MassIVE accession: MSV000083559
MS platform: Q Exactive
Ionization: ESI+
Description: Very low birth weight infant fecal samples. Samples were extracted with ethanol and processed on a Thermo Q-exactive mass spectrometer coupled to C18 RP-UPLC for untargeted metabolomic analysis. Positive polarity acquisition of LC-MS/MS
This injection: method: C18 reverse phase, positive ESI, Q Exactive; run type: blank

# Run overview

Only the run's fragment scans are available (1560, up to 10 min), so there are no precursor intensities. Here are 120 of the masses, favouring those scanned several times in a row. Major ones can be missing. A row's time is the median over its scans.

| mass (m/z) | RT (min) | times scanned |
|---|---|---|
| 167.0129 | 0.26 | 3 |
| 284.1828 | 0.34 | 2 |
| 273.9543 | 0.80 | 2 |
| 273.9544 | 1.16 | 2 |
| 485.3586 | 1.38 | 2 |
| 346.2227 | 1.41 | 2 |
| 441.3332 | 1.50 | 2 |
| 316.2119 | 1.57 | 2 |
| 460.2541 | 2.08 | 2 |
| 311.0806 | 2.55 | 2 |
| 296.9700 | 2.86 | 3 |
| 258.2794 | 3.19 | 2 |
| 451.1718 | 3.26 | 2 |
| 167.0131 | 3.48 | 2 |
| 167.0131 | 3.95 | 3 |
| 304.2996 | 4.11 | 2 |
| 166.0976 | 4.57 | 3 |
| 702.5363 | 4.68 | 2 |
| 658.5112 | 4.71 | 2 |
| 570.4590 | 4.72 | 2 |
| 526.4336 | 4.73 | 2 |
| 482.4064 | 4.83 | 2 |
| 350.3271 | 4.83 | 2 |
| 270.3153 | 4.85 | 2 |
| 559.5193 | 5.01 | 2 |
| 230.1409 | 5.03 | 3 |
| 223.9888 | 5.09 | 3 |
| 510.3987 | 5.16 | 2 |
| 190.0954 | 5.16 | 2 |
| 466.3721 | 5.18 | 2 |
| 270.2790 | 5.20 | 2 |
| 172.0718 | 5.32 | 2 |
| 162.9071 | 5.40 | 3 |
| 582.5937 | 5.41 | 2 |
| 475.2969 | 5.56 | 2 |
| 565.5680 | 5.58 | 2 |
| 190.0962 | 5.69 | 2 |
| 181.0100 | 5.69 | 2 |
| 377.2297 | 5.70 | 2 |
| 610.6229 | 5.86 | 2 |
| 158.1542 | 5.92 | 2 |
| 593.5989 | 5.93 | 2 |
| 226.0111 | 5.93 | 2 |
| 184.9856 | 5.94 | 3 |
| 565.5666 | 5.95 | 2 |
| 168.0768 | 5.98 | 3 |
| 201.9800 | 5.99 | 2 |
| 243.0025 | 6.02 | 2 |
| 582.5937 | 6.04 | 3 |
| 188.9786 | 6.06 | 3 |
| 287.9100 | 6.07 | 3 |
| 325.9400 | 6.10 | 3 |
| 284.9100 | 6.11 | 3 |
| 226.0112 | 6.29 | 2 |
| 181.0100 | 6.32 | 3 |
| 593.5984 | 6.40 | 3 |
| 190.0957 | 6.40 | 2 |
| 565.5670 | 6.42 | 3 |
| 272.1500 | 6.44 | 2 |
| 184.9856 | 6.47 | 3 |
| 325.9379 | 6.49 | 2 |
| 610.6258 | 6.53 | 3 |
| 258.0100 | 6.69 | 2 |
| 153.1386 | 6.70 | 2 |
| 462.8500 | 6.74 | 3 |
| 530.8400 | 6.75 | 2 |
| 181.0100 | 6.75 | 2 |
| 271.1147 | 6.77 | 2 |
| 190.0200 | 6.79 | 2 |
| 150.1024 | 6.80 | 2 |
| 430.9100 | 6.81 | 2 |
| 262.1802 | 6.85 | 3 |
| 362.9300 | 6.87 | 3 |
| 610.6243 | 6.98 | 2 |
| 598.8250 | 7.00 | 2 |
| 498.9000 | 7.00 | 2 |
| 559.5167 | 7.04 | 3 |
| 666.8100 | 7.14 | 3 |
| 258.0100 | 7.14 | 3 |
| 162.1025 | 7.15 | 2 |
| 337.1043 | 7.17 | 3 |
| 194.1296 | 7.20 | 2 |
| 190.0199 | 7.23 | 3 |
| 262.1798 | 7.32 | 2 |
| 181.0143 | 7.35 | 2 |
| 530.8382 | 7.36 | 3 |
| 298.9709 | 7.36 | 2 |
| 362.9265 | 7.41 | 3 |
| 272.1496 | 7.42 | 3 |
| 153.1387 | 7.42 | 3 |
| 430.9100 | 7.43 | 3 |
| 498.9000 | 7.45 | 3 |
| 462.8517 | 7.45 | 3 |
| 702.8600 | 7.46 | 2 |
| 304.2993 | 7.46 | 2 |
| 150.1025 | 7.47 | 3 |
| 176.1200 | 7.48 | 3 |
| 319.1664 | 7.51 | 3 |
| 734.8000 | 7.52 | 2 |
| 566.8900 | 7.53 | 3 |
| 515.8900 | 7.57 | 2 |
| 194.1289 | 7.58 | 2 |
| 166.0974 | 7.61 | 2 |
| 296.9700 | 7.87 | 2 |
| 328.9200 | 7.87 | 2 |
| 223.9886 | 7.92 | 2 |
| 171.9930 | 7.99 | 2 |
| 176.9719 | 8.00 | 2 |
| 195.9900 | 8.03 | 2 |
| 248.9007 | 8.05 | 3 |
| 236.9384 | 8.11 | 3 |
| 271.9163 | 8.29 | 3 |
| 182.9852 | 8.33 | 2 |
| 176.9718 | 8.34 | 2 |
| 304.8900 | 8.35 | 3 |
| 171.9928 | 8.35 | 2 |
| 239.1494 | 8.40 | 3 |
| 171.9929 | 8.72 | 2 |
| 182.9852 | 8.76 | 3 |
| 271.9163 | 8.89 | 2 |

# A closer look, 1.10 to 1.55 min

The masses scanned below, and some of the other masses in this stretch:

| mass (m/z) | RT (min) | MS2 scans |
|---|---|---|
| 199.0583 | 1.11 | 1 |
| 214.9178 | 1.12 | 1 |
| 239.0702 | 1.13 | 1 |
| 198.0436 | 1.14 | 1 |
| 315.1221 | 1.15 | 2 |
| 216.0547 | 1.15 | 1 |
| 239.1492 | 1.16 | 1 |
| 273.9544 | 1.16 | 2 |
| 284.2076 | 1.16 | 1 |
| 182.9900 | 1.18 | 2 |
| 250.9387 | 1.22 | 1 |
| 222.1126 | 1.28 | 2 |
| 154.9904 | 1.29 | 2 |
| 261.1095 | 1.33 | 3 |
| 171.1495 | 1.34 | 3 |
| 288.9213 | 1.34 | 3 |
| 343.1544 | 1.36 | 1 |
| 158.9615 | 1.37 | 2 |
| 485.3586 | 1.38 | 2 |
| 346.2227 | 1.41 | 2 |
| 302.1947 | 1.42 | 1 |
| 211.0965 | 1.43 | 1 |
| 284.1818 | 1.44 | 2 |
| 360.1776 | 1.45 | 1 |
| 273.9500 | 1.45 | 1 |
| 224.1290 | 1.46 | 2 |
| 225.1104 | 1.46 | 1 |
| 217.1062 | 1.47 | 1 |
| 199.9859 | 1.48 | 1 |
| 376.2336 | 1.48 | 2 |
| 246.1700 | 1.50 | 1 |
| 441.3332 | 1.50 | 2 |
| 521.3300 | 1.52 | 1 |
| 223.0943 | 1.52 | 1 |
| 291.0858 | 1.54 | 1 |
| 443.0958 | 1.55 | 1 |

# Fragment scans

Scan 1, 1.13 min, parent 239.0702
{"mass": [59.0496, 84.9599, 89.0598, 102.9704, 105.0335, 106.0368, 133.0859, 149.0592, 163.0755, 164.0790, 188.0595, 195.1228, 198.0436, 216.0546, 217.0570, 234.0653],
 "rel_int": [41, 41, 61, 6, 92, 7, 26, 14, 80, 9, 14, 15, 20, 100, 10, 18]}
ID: Tentative composition C15H11O3+. This spectrum alone may not be enough to confirm it.

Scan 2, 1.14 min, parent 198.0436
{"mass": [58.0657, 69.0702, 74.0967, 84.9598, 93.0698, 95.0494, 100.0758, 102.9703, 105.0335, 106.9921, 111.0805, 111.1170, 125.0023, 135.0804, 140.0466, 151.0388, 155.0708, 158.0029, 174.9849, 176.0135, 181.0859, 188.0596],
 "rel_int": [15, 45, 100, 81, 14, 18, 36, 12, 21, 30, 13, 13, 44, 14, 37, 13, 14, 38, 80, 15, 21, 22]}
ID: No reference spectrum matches. Formula: undetermined. Low-mass fragments fit 93.0698 C7H9+, 74.0967 C4H12N+, 69.0702 C5H9+, 58.0657 C3H8N+.

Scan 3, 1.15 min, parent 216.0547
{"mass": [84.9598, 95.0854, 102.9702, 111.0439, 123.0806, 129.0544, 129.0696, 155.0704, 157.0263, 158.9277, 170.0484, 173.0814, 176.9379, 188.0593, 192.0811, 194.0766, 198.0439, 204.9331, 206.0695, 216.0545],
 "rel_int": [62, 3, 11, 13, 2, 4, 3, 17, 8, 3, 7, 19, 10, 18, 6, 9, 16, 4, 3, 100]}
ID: Reads as calcium adduct ion (CaC8H13N2ONa+).

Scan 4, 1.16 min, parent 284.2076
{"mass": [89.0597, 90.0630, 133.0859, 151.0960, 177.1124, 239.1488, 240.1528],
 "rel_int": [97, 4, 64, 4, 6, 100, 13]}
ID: Tentatively 3,6,9,12,15-Pentaoxaheptadecan-1-ol, CCOCCOCCOCCOCCOCCO (C12H26O6, [M+NH4]+). Class: Organooxygen compounds.
Assigned peaks: 89.0597 C4H9O2+; 133.0859 C6H13O3+; 151.0960 C6H15O4+; 239.1488 C10H23O6+
Candidates for C12H26O6 [M+NH4]+, with the chance of each: 3,6,9,12,15-Pentaoxaheptadecan-1-ol, CCOCCOCCOCCOCCOCCO, p=0.55; other, p=0.45

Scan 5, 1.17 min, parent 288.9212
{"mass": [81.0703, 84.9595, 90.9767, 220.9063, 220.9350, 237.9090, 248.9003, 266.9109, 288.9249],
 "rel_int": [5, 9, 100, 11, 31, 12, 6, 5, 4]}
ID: Likely inorganic or metal-containing ion.

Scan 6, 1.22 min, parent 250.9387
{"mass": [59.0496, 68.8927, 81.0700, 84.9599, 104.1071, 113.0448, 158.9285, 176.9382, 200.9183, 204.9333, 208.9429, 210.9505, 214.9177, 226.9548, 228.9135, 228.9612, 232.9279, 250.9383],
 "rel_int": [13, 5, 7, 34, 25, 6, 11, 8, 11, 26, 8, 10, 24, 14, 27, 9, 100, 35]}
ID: Likely inorganic or metal-containing ion.

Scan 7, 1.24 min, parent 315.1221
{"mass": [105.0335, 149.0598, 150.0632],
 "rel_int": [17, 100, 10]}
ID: [M+H]+ of C18H18O5, probably Diethylene glycol dibenzoate, O=C(OCCOCCOC(=O)c1ccccc1)c1ccccc1.
Assigned peaks: 105.0335 C7H5O+ benzoyl; 149.0598 C9H9O2+
Candidates for C18H18O5 [M+H]+, with the chance of each: Diethylene glycol dibenzoate, O=C(OCCOCCOC(=O)c1ccccc1)c1ccccc1, p=0.84; other, p=0.16

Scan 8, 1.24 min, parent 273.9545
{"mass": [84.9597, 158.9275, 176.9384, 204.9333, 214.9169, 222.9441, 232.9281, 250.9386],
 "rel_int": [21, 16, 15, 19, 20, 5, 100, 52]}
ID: Likely inorganic or metal-containing ion.

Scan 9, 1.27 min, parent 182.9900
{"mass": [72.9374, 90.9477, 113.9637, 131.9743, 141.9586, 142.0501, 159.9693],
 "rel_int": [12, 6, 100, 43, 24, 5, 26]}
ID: Likely inorganic or metal-containing ion.

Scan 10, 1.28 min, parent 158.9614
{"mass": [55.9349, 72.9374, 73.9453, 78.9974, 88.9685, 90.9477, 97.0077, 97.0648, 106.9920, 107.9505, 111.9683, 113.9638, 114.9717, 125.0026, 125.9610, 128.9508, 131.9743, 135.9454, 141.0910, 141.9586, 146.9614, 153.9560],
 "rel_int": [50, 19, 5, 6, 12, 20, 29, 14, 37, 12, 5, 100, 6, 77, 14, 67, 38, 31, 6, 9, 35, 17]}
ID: Likely salt cluster ion.

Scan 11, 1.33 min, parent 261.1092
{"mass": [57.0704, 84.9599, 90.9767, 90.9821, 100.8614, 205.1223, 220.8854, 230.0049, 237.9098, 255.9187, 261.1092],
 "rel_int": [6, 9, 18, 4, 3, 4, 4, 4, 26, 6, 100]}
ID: The ion is C13H18NaO4+. This ion alone may not settle the call.

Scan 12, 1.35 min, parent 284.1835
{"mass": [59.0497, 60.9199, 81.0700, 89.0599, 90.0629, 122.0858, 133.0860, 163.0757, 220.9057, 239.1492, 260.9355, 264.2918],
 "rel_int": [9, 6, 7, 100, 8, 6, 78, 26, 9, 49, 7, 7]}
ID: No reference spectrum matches. Formula: undetermined. Low-mass fragments fit 89.0599 C4H9O2+, 81.0700 C6H9+, 59.0497 C3H7O+. Often a marker: 89.0599 (polyethylene glycol unit); isomers are possible.

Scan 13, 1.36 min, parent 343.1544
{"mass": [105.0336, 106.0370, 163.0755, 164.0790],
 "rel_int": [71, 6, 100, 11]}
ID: Tentatively Di(propylene glycol) dibenzoate, CC(COCC(C)OC(=O)c1ccccc1)OC(=O)c1ccccc1 (C20H22O5, [M+H]+). Class: Benzene and substituted derivatives.
Assigned peaks: 105.0336 C7H5O+; 163.0755 C10H11O2+
Candidates for C20H22O5 [M+H]+, with the chance of each: Di(propylene glycol) dibenzoate, CC(COCC(C)OC(=O)c1ccccc1)OC(=O)c1ccccc1, p=0.61; 2-(2-benzoyloxypropoxy)propyl benzoate, CC(COC(=O)c1ccccc1)OCC(C)OC(=O)c1ccccc1, p=0.11; 3-(3-benzoyloxypropoxy)propyl benzoate, O=C(OCCCOCCCOC(=O)c1ccccc1)c1ccccc1, p=0.10; 2-(1-benzoyloxypropan-2-yloxy)propyl benzoate, CC(COC(=O)c1ccccc1)OC(C)COC(=O)c1ccccc1, p=0.09; other, p=0.09

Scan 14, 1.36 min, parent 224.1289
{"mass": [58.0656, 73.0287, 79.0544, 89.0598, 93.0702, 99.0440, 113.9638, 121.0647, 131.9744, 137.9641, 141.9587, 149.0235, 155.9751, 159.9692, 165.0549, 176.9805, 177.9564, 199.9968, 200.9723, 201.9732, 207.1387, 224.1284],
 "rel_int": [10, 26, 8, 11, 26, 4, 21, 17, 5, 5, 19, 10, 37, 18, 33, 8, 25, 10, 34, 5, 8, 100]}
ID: The ion is C12H18NO3+. A better scan would help confirm this.

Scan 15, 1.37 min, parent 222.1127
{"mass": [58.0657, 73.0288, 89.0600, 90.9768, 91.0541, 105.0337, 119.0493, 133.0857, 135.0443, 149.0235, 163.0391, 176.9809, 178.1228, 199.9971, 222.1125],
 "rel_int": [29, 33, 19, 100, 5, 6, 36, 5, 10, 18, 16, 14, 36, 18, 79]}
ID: Tentative composition C12H16NO3+.
Assigned peaks: 58.0657 C3H8N+; 73.0288 C3H5O2+; 91.0541 C7H7+; 105.0337 C7H5O+; 119.0493 C8H7O+; 135.0443 C8H7O2+; 149.0235 C8H5O3+; 163.0391 C9H7O3+; 178.1228 C11H16NO+; 222.1125 precursor

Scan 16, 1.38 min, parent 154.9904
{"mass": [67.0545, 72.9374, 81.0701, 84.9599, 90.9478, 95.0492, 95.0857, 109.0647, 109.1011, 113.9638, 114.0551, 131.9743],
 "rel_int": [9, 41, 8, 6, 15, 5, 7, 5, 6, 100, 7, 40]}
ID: Likely inorganic or metal-containing ion.

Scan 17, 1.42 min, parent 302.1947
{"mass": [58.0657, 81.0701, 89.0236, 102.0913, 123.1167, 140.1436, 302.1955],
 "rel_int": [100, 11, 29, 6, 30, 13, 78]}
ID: Tentative composition C15H28NO5+. Class: Fatty Acyls. A better scan would help confirm this.
Assigned peaks: 58.0657 C3H8N+; 81.0701 C6H9+; 89.0236 C3H5O3+; 102.0913 C5H12NO+; 123.1167 C9H15+; 140.1436 C9H18N+; 302.1955 precursor

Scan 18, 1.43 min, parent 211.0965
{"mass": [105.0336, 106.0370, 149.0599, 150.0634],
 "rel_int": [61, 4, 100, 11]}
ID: Tentatively 2-(2-Hydroxyethoxy)ethyl benzoate, O=C(OCCOCCO)c1ccccc1 or a related isomer (C11H14O4, [M+H]+). Class: Benzene and substituted derivatives.
Assigned peaks: 105.0336 C7H5O+; 149.0599 C9H9O2+
Candidates for C11H14O4 [M+H]+, with the chance of each: 2-(2-Hydroxyethoxy)ethyl benzoate, O=C(OCCOCCO)c1ccccc1, p=0.44; other, p=0.56

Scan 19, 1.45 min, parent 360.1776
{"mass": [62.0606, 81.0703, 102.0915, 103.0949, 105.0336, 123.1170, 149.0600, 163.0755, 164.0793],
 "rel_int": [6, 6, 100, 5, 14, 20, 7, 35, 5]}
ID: Tentative composition C20H26NO5+.
Assigned peaks: 81.0703 C6H9+; 105.0336 C7H5O+; 123.1170 C9H15+; 149.0600 C9H9O2+; 163.0755 C10H11O2+

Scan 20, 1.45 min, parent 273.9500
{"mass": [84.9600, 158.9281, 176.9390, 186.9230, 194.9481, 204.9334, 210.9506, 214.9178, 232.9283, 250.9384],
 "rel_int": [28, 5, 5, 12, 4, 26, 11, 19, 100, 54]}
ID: Likely inorganic or metal-containing ion.

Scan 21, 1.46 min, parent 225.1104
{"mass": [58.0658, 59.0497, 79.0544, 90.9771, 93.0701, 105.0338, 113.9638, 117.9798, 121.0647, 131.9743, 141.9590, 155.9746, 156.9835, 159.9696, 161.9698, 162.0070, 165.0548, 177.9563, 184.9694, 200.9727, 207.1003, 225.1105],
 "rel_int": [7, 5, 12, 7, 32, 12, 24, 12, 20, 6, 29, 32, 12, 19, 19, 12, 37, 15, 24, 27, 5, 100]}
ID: Tentative composition C10H18NaO4+. A better scan would help confirm this.

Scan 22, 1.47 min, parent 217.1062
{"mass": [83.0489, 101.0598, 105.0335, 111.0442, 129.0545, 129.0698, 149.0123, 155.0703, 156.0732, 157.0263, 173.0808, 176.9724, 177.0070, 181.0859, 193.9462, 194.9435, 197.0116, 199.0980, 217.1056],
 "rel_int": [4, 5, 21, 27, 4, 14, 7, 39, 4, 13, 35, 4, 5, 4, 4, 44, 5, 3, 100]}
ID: Tentative composition C10H17O5+. A better scan would help confirm this.
Assigned peaks: 83.0489 C5H7O+; 101.0598 C5H9O2+; 105.0335 C7H5O+; 111.0442 C6H7O2+; 129.0545 C6H9O3+; 155.0703 C8H11O3+; 173.0808 C8H13O4+; 181.0859 C10H13O3+; 217.1056 precursor

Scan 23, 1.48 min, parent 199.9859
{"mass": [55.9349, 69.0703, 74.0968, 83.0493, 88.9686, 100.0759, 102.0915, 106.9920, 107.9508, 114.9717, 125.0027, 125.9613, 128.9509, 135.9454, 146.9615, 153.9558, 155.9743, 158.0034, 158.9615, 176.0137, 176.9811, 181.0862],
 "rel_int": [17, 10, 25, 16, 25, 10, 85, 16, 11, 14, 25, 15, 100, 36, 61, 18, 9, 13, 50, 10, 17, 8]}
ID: Likely inorganic or metal-containing ion.

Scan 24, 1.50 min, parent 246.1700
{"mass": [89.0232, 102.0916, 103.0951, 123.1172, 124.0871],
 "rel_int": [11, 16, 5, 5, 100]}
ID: The ion is C12H24NO4+. A better scan would help confirm this.

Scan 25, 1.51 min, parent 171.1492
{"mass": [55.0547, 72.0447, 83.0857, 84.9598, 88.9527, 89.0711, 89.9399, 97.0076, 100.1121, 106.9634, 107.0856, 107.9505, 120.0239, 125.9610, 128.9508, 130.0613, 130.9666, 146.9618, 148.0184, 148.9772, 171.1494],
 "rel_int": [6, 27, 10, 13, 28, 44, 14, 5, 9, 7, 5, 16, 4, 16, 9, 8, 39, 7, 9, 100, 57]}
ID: Tentative composition C9H19N2O+. Much of the strong signal is not assigned to this ion.

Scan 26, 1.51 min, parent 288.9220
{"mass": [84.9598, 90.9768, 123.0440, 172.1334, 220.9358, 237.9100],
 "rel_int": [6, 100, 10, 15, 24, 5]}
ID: Likely inorganic or metal-containing ion.

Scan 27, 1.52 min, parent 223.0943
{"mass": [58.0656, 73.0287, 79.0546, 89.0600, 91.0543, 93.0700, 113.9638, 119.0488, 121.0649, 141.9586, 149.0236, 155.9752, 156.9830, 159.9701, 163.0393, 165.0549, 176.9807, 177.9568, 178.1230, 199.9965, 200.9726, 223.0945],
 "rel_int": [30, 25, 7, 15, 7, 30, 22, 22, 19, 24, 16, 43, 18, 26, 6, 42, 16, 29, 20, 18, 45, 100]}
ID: Tentative composition C10H16NaO4+. A better scan would help confirm this. Much of the strong signal is not assigned to this ion.

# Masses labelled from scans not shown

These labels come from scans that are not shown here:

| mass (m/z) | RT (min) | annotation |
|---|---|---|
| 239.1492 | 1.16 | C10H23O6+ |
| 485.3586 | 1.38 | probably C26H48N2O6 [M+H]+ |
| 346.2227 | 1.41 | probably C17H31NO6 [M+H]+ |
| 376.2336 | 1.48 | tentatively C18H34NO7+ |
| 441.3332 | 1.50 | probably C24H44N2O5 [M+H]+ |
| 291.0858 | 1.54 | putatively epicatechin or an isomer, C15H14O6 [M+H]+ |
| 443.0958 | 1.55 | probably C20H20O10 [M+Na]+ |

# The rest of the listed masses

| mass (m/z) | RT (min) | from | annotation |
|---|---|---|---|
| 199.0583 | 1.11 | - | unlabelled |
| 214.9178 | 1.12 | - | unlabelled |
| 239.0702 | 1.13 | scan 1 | tentatively C15H11O3+ |
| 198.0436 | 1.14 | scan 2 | unlabelled |
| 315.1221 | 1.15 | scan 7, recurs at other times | likely Diethylene glycol dibenzoate, C18H18O5 [M+H]+, usually a lab contaminant (perhaps background, or a peak's tail) |
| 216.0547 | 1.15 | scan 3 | probably a calcium adduct ion |
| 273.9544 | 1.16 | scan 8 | probably an inorganic or metal-containing ion |
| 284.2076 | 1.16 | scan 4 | tentatively 3,6,9,12,15-Pentaoxaheptadecan-1-ol, C12H26O6 [M+NH4]+, usually a lab contaminant |
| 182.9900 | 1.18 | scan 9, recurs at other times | probably an inorganic or metal-containing ion (perhaps background, or a peak's tail) |
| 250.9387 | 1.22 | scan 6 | probably an inorganic or metal-containing ion |
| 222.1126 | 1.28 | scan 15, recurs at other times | tentatively C12H16NO3+ (perhaps background, or a peak's tail) |
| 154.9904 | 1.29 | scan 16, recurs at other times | probably an inorganic or metal-containing ion (perhaps background, or a peak's tail) |
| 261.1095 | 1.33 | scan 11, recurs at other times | probably C13H18NaO4+ (perhaps background, or a peak's tail) |
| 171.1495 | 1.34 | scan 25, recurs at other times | tentatively C9H19N2O+ (the spectrum may be mixed) (perhaps background, or a peak's tail) |
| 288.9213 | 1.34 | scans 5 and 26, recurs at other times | probably an inorganic or metal-containing ion (perhaps background, or a peak's tail) |
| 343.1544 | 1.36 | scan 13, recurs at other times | tentatively Di(propylene glycol) dibenzoate, C20H22O5 [M+H]+, usually a lab contaminant (perhaps background, or a peak's tail) |
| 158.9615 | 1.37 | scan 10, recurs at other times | probably a salt cluster ion (perhaps background, or a peak's tail) |
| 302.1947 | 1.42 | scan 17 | tentatively C15H28NO5+ |
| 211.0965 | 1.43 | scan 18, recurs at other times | tentatively 2-(2-Hydroxyethoxy)ethyl benzoate or an isomer, C11H14O4 [M+H]+, usually a lab contaminant (perhaps background, or a peak's tail) |
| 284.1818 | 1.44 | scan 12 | unlabelled |
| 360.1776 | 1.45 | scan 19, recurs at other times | tentatively C20H26NO5+ (perhaps background, or a peak's tail) |
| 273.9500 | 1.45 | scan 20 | probably an inorganic or metal-containing ion |
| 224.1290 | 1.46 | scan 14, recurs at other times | probably C12H18NO3+ (perhaps background, or a peak's tail) |
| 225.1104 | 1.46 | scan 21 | tentatively C10H18NaO4+ |
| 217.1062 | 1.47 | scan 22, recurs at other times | tentatively C10H17O5+ (perhaps background, or a peak's tail) |
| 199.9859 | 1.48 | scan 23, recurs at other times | probably an inorganic or metal-containing ion (perhaps background, or a peak's tail) |
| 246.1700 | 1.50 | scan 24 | probably C12H24NO4+ |
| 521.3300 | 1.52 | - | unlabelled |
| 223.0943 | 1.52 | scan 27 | tentatively C10H16NaO4+ (the spectrum may be mixed) |